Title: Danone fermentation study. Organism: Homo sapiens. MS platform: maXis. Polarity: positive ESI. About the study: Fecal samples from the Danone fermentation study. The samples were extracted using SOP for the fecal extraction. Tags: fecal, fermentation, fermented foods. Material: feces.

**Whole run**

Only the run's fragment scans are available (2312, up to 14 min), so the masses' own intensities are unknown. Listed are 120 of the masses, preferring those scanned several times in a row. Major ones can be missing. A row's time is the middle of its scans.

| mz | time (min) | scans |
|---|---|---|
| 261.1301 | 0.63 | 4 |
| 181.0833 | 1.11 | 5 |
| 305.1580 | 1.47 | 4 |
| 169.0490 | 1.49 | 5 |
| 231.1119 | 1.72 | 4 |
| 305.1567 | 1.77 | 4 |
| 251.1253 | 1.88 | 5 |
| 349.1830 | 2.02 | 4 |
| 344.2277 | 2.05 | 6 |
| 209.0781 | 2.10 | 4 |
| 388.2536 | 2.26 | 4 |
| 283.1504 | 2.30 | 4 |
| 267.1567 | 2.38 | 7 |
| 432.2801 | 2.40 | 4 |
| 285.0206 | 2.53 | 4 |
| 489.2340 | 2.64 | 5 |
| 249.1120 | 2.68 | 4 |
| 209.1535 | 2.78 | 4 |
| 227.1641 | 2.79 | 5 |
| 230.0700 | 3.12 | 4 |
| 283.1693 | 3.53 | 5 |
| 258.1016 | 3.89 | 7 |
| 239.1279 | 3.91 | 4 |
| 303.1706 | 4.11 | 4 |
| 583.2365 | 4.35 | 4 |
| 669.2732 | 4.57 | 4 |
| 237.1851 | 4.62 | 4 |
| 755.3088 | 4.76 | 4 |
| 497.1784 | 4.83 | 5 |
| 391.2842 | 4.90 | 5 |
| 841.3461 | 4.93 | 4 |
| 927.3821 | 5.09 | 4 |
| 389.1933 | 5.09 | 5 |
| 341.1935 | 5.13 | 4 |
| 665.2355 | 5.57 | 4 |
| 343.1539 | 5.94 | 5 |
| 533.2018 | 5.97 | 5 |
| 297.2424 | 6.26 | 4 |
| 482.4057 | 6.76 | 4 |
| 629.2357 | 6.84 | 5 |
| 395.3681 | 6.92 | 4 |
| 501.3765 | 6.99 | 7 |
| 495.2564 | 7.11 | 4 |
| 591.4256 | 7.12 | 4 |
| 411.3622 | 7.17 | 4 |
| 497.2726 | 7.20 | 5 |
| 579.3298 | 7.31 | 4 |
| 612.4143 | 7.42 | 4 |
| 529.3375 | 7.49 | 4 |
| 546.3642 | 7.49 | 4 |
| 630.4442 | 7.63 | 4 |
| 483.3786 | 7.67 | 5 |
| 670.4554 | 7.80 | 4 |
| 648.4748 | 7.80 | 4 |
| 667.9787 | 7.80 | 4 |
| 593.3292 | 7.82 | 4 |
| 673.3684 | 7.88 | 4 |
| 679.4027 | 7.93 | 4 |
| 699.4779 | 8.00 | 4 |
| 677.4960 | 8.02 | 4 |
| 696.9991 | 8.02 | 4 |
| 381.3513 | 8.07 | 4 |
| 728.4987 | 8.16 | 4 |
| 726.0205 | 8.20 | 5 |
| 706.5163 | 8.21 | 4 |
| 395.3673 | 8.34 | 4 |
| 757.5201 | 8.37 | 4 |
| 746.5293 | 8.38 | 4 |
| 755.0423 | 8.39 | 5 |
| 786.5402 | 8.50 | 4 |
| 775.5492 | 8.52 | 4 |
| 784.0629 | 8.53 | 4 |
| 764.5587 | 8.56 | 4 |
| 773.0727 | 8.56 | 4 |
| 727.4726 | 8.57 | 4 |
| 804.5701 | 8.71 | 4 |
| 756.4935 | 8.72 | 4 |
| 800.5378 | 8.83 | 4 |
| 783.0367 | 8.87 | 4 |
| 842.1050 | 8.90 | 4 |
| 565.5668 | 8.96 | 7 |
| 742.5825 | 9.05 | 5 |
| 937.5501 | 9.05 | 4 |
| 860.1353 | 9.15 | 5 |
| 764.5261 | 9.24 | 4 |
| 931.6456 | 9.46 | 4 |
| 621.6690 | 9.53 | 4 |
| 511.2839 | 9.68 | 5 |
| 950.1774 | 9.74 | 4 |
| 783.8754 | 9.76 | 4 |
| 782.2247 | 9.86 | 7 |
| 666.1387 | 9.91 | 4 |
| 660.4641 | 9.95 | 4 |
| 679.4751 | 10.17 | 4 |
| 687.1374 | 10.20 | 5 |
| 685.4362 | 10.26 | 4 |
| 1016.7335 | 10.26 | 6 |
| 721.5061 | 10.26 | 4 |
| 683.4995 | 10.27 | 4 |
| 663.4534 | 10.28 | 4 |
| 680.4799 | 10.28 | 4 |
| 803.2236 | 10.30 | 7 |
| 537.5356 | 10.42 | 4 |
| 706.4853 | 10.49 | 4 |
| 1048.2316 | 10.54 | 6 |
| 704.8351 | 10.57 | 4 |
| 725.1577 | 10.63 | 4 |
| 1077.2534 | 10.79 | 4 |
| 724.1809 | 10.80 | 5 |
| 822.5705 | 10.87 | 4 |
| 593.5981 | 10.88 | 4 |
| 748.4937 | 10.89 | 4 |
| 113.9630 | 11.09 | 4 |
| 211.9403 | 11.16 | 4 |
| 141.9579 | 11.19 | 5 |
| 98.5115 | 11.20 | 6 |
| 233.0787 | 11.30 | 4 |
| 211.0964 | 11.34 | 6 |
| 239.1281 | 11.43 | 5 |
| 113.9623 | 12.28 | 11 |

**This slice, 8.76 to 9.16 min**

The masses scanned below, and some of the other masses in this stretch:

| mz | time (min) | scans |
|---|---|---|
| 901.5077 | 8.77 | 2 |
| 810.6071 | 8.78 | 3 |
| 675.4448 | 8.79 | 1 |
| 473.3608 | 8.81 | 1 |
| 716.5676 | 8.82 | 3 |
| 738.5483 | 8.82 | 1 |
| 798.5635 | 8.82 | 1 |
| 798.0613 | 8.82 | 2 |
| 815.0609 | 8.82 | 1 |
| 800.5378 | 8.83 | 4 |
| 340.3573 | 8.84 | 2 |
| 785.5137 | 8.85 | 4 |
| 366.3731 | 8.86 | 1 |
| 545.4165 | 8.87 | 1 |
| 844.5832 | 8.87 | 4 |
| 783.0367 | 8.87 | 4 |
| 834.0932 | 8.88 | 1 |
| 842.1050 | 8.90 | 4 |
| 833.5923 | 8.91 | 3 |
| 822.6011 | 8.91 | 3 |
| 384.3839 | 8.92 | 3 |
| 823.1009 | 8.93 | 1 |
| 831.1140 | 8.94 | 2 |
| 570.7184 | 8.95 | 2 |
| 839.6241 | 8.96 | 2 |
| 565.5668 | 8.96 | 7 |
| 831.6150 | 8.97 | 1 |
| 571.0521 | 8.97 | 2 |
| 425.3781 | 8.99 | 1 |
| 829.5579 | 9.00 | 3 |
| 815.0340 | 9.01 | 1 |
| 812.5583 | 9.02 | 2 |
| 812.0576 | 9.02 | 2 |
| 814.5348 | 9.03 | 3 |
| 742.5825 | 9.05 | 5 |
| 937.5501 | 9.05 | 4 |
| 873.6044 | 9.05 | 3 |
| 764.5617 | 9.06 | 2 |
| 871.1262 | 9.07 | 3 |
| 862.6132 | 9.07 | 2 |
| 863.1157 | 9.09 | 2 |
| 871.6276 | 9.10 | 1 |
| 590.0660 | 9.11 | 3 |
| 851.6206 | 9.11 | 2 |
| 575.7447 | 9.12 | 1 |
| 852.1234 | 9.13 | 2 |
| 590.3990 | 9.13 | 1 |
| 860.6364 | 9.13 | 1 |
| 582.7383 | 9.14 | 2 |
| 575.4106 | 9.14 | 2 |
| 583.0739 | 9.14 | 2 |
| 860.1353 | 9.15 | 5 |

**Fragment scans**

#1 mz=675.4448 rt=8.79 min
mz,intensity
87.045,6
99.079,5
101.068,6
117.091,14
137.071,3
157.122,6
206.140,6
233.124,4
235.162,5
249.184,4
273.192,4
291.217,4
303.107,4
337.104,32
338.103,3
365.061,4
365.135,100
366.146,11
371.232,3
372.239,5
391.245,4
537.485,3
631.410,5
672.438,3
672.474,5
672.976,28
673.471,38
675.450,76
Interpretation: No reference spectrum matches. No confident formula. Fragments with one fitting formula: 157.122 C9H17O2+, 117.091 C6H13O2+.

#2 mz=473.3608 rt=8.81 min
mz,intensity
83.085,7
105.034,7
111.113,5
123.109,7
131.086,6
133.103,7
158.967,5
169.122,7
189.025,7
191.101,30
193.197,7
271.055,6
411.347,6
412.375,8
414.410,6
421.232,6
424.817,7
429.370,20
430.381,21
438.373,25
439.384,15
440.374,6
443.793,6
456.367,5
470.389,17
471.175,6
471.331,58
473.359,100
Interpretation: Best ion formula, uncertain: C30H49O4+. This scan alone may not settle the call. Some main peaks are unassigned, so the spectrum may be mixed.

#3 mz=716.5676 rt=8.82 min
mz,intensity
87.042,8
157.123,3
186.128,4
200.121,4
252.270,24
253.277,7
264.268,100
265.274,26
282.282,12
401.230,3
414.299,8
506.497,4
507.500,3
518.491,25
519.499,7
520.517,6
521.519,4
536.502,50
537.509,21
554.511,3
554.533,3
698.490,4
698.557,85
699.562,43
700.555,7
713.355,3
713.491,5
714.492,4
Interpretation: [M+H]+ of C40H77NO9. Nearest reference: HexCer 34:1;O3; the fit is partial. Belongs to hexosylceramide.
Peak assignments: 264.268 = C18H34N+; 518.491 = C34H64NO2+ (loss of C6H14O7); 536.502 = C34H66NO3+ (loss of C6H12O6); 698.557 = C40H76NO8+ (loss of H2O)

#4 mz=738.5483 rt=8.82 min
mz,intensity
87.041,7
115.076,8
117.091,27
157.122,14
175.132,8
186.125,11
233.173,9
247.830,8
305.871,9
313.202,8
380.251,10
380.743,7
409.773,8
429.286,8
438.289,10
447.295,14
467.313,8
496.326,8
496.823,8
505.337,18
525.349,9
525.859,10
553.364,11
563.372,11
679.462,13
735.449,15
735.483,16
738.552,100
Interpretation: Elutes with scan 3, and together they fit one molecule, C40H77NO9, as [M+H]+ there and [M+Na]+ here. So this ion is probably C40H77NNaO9+.

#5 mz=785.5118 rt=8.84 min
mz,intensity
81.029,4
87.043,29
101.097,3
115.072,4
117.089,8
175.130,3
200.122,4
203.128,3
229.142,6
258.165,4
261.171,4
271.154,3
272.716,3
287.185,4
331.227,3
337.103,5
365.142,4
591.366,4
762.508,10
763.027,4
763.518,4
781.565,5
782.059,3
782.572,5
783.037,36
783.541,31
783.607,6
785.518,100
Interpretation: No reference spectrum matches. No confident formula. Fragments with one fitting formula: 87.043 C4H7O2+.

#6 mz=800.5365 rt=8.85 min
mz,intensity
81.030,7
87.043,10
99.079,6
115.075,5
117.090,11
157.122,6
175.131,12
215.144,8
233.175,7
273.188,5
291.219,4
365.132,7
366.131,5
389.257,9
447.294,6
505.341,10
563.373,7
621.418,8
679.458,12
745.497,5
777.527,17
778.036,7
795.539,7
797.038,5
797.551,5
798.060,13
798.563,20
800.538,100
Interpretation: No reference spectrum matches. No confident formula. Fragments with one fitting formula: 157.122 C9H17O2+.

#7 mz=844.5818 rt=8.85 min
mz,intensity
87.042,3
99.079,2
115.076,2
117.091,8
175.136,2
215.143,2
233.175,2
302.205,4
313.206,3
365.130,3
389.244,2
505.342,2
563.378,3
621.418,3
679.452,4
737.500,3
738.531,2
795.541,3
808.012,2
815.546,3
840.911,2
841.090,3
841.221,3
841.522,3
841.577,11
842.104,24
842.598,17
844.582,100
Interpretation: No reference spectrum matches. No confident formula. Fragments with one fitting formula: 117.091 C6H13O2+, 115.076 C6H11O2+.

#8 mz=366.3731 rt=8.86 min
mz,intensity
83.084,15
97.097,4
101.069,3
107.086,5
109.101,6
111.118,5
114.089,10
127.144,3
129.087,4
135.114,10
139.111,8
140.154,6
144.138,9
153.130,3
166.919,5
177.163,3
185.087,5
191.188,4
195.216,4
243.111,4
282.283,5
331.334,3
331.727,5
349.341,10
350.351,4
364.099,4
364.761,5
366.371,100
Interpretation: Composition C24H48NO+; not identified further. This scan alone may not settle the call.

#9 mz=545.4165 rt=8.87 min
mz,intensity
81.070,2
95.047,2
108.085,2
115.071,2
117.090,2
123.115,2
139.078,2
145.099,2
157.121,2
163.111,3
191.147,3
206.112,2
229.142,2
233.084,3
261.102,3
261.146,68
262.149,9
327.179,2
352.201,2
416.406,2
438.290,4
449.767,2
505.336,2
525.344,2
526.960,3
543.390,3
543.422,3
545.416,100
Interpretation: Best ion formula, uncertain: C32H58NaO5+. Estimated probability 0.73.
Peak assignments: 261.146 = C14H22NaO3+; 545.416 = C32H58NaO5+ precursor

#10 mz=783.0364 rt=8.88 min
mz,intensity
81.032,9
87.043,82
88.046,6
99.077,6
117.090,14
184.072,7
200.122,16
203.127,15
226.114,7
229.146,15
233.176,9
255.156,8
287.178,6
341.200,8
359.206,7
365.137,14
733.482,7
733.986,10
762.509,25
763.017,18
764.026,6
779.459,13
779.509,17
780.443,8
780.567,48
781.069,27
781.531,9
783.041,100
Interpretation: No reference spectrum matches. No confident formula. Fragments with one fitting formula: 87.043 C4H7O2+.

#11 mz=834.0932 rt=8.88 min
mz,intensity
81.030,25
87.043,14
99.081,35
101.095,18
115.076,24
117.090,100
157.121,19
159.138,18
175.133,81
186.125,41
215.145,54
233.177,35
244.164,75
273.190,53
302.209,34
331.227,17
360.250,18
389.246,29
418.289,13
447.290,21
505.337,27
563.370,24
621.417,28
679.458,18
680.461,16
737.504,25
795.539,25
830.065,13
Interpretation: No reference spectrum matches. No confident formula. Fragments with one fitting formula: 115.076 C6H11O2+, 99.081 C6H11O+, 87.043 C4H7O2+.

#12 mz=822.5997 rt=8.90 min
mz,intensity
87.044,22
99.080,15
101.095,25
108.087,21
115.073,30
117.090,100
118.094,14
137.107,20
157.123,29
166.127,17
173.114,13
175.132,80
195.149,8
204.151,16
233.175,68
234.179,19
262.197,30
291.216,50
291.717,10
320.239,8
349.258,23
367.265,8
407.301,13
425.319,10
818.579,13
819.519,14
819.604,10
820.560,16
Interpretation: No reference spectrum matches. No confident formula. Fragments with one fitting formula: 137.107 C8H13N2+, 87.044 C4H7O2+.

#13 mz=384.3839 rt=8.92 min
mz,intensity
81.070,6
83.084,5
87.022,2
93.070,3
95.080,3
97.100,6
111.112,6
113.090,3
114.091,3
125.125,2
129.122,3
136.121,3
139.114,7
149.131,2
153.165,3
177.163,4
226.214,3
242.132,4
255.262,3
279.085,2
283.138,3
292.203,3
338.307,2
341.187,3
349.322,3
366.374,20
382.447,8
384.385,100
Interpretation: Composition C24H50NO2+; not identified further.

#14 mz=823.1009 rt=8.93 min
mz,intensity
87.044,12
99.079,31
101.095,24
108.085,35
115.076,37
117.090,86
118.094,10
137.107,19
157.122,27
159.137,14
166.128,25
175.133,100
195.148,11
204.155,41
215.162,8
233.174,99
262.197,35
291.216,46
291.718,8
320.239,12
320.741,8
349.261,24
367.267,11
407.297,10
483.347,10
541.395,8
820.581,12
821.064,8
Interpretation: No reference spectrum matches. No confident formula. Fragments with one fitting formula: 137.107 C8H13N2+, 115.076 C6H11O2+, 87.044 C4H7O2+.

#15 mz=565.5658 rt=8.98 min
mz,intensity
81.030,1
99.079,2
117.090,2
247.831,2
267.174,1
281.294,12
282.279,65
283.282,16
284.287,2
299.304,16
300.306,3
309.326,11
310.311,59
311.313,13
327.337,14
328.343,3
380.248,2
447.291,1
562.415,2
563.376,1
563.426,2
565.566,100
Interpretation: [M+H]+ of C36H72N2O2; probably N-[2-(hexadecanoylamino)ethyl]octadecanamide, CCCCCCCCCCCCCCCCCC(=O)NCCNC(=O)CCCCCCCCCCCCCCC or a near isomer. Estimated probability 0.72. Likely class: Fatty Acyls.
Peak assignments: 281.294 = C18H37N2+; 282.279 = C18H36NO+; 299.304 = C18H39N2O+; 309.326 = C20H41N2+; 310.311 = C20H40NO+; 327.337 = C20H43N2O+; 565.566 = C36H73N2O2+ precursor

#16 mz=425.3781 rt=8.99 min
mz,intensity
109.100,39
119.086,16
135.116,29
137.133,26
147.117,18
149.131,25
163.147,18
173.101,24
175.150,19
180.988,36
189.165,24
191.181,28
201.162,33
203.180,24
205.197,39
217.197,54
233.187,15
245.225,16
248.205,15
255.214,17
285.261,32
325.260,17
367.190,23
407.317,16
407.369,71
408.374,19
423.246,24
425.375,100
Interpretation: Composition C30H49O+; not identified further.

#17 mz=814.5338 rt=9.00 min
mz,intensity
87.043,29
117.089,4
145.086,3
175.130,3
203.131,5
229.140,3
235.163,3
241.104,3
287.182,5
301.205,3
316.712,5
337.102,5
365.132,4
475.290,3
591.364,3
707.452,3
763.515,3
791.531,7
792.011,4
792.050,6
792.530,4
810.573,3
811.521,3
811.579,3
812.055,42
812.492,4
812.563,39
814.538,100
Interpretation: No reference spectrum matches. No confident formula. Fragments with one fitting formula: 145.086 C7H13O3+, 87.043 C4H7O2+.

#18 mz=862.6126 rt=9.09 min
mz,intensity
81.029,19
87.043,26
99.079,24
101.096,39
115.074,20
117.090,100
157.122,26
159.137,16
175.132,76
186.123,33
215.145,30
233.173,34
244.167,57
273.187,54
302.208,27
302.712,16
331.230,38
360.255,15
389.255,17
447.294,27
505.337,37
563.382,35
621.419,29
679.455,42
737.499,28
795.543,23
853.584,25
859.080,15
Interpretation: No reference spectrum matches. No confident formula. Fragments with one fitting formula: 157.122 C9H17O2+, 101.096 C6H13O+.

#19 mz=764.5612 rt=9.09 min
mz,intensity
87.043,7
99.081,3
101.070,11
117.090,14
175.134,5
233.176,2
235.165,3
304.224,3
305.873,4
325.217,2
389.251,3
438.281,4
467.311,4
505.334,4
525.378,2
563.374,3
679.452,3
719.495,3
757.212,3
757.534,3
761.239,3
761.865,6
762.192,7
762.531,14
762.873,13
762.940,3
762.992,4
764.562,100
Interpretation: Best ion formula, uncertain: C42H79NNaO9+. Another ion of the same compound would help confirm this.

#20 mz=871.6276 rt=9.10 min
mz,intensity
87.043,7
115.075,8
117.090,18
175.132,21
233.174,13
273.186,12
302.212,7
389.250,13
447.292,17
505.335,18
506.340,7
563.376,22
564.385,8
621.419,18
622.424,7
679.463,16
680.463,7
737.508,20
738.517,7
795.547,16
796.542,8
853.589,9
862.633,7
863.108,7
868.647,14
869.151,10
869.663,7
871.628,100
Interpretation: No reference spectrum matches. No confident formula. Fragments with one fitting formula: 115.075 C6H11O2+, 87.043 C4H7O2+.

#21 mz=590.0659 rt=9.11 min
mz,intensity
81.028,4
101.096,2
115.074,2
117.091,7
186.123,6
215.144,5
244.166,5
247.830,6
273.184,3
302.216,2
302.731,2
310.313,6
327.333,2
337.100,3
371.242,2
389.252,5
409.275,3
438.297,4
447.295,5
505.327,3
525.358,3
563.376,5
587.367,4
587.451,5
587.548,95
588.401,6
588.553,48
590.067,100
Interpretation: Likely inorganic or metal-containing ion. Estimated probability 0.80.

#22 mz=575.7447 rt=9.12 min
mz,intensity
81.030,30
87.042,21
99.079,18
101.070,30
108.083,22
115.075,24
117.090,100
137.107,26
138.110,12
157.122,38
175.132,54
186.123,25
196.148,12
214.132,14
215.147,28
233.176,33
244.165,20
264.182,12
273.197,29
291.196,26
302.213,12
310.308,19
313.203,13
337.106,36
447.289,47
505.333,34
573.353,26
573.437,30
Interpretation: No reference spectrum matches. No confident formula. Fragments with one fitting formula: 137.107 C8H13N2+, 101.070 C4H9N2O+.

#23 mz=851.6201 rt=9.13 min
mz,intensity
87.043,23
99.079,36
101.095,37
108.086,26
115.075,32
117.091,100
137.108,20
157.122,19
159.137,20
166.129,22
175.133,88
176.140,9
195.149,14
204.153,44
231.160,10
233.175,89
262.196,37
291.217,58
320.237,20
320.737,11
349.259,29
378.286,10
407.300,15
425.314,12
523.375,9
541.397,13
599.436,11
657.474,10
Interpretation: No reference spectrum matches. No confident formula. Fragments with one fitting formula: 157.122 C9H17O2+, 87.043 C4H7O2+.

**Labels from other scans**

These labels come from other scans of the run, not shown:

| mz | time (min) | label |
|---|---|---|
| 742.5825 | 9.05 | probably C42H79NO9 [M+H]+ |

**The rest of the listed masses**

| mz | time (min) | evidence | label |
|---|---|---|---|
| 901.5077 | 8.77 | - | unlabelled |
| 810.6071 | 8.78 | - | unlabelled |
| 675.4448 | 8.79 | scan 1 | unlabelled |
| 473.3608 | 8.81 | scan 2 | tentatively C30H49O4+ (the spectrum may be mixed) |
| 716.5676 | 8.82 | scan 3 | tentatively HexCer 34:1;O3 or an isomer, C40H77NO9 [M+H]+ |
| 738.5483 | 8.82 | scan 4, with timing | probably [M+Na]+ of the molecule that gives 716.5676 (tentatively HexCer 34:1;O3 or an isomer) |
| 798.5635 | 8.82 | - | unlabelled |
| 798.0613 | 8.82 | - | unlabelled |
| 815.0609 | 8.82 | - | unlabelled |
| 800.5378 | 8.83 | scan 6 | unlabelled |
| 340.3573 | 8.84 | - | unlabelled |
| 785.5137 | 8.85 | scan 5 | unlabelled |
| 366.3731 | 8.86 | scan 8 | probably C24H48NO+ |
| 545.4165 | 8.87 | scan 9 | tentatively C32H58NaO5+ |
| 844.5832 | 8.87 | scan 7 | unlabelled |
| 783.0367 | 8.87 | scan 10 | unlabelled |
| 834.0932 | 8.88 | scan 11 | unlabelled |
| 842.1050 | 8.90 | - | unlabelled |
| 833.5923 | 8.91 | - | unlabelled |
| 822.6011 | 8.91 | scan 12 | unlabelled |
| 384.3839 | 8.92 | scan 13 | probably C24H50NO2+ |
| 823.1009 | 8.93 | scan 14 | unlabelled |
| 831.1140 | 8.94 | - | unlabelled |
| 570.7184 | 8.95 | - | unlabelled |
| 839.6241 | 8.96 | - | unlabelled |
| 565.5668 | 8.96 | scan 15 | likely N-[2-(hexadecanoylamino)ethyl]octadecanamide or an isomer, C36H72N2O2 [M+H]+, usually a lab contaminant |
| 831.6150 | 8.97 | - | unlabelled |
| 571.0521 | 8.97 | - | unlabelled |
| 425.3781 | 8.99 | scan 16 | probably C30H49O+ |
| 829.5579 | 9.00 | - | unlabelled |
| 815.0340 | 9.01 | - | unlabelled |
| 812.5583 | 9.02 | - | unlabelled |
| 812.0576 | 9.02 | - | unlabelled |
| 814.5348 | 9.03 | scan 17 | unlabelled |
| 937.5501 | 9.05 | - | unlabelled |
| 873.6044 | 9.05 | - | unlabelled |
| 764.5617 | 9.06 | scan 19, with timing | probably [M+Na]+ of the molecule that gives 742.5825 (C42H79NO9) |
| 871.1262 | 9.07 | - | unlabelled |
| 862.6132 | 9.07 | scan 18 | unlabelled |
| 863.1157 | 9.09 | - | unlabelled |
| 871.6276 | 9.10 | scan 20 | unlabelled |
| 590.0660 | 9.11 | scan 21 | probably an inorganic or metal-containing ion |
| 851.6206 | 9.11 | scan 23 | unlabelled |
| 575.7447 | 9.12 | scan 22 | unlabelled |
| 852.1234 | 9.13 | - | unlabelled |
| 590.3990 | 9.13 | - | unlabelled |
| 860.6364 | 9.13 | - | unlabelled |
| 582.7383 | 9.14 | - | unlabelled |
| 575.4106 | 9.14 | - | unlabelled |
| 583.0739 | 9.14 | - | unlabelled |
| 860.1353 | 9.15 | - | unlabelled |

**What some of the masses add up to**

- At 8.82 min, 2 masses probably come from one molecule, tentatively HexCer 34:1;O3 or an isomer (C40H77NO9): 716.5676 [M+H]+ and 738.5483 [M+Na]+.
- At 9.05 min, 2 masses probably come from one molecule, C42H79NO9: 742.5825 [M+H]+ and 764.5617 [M+Na]+.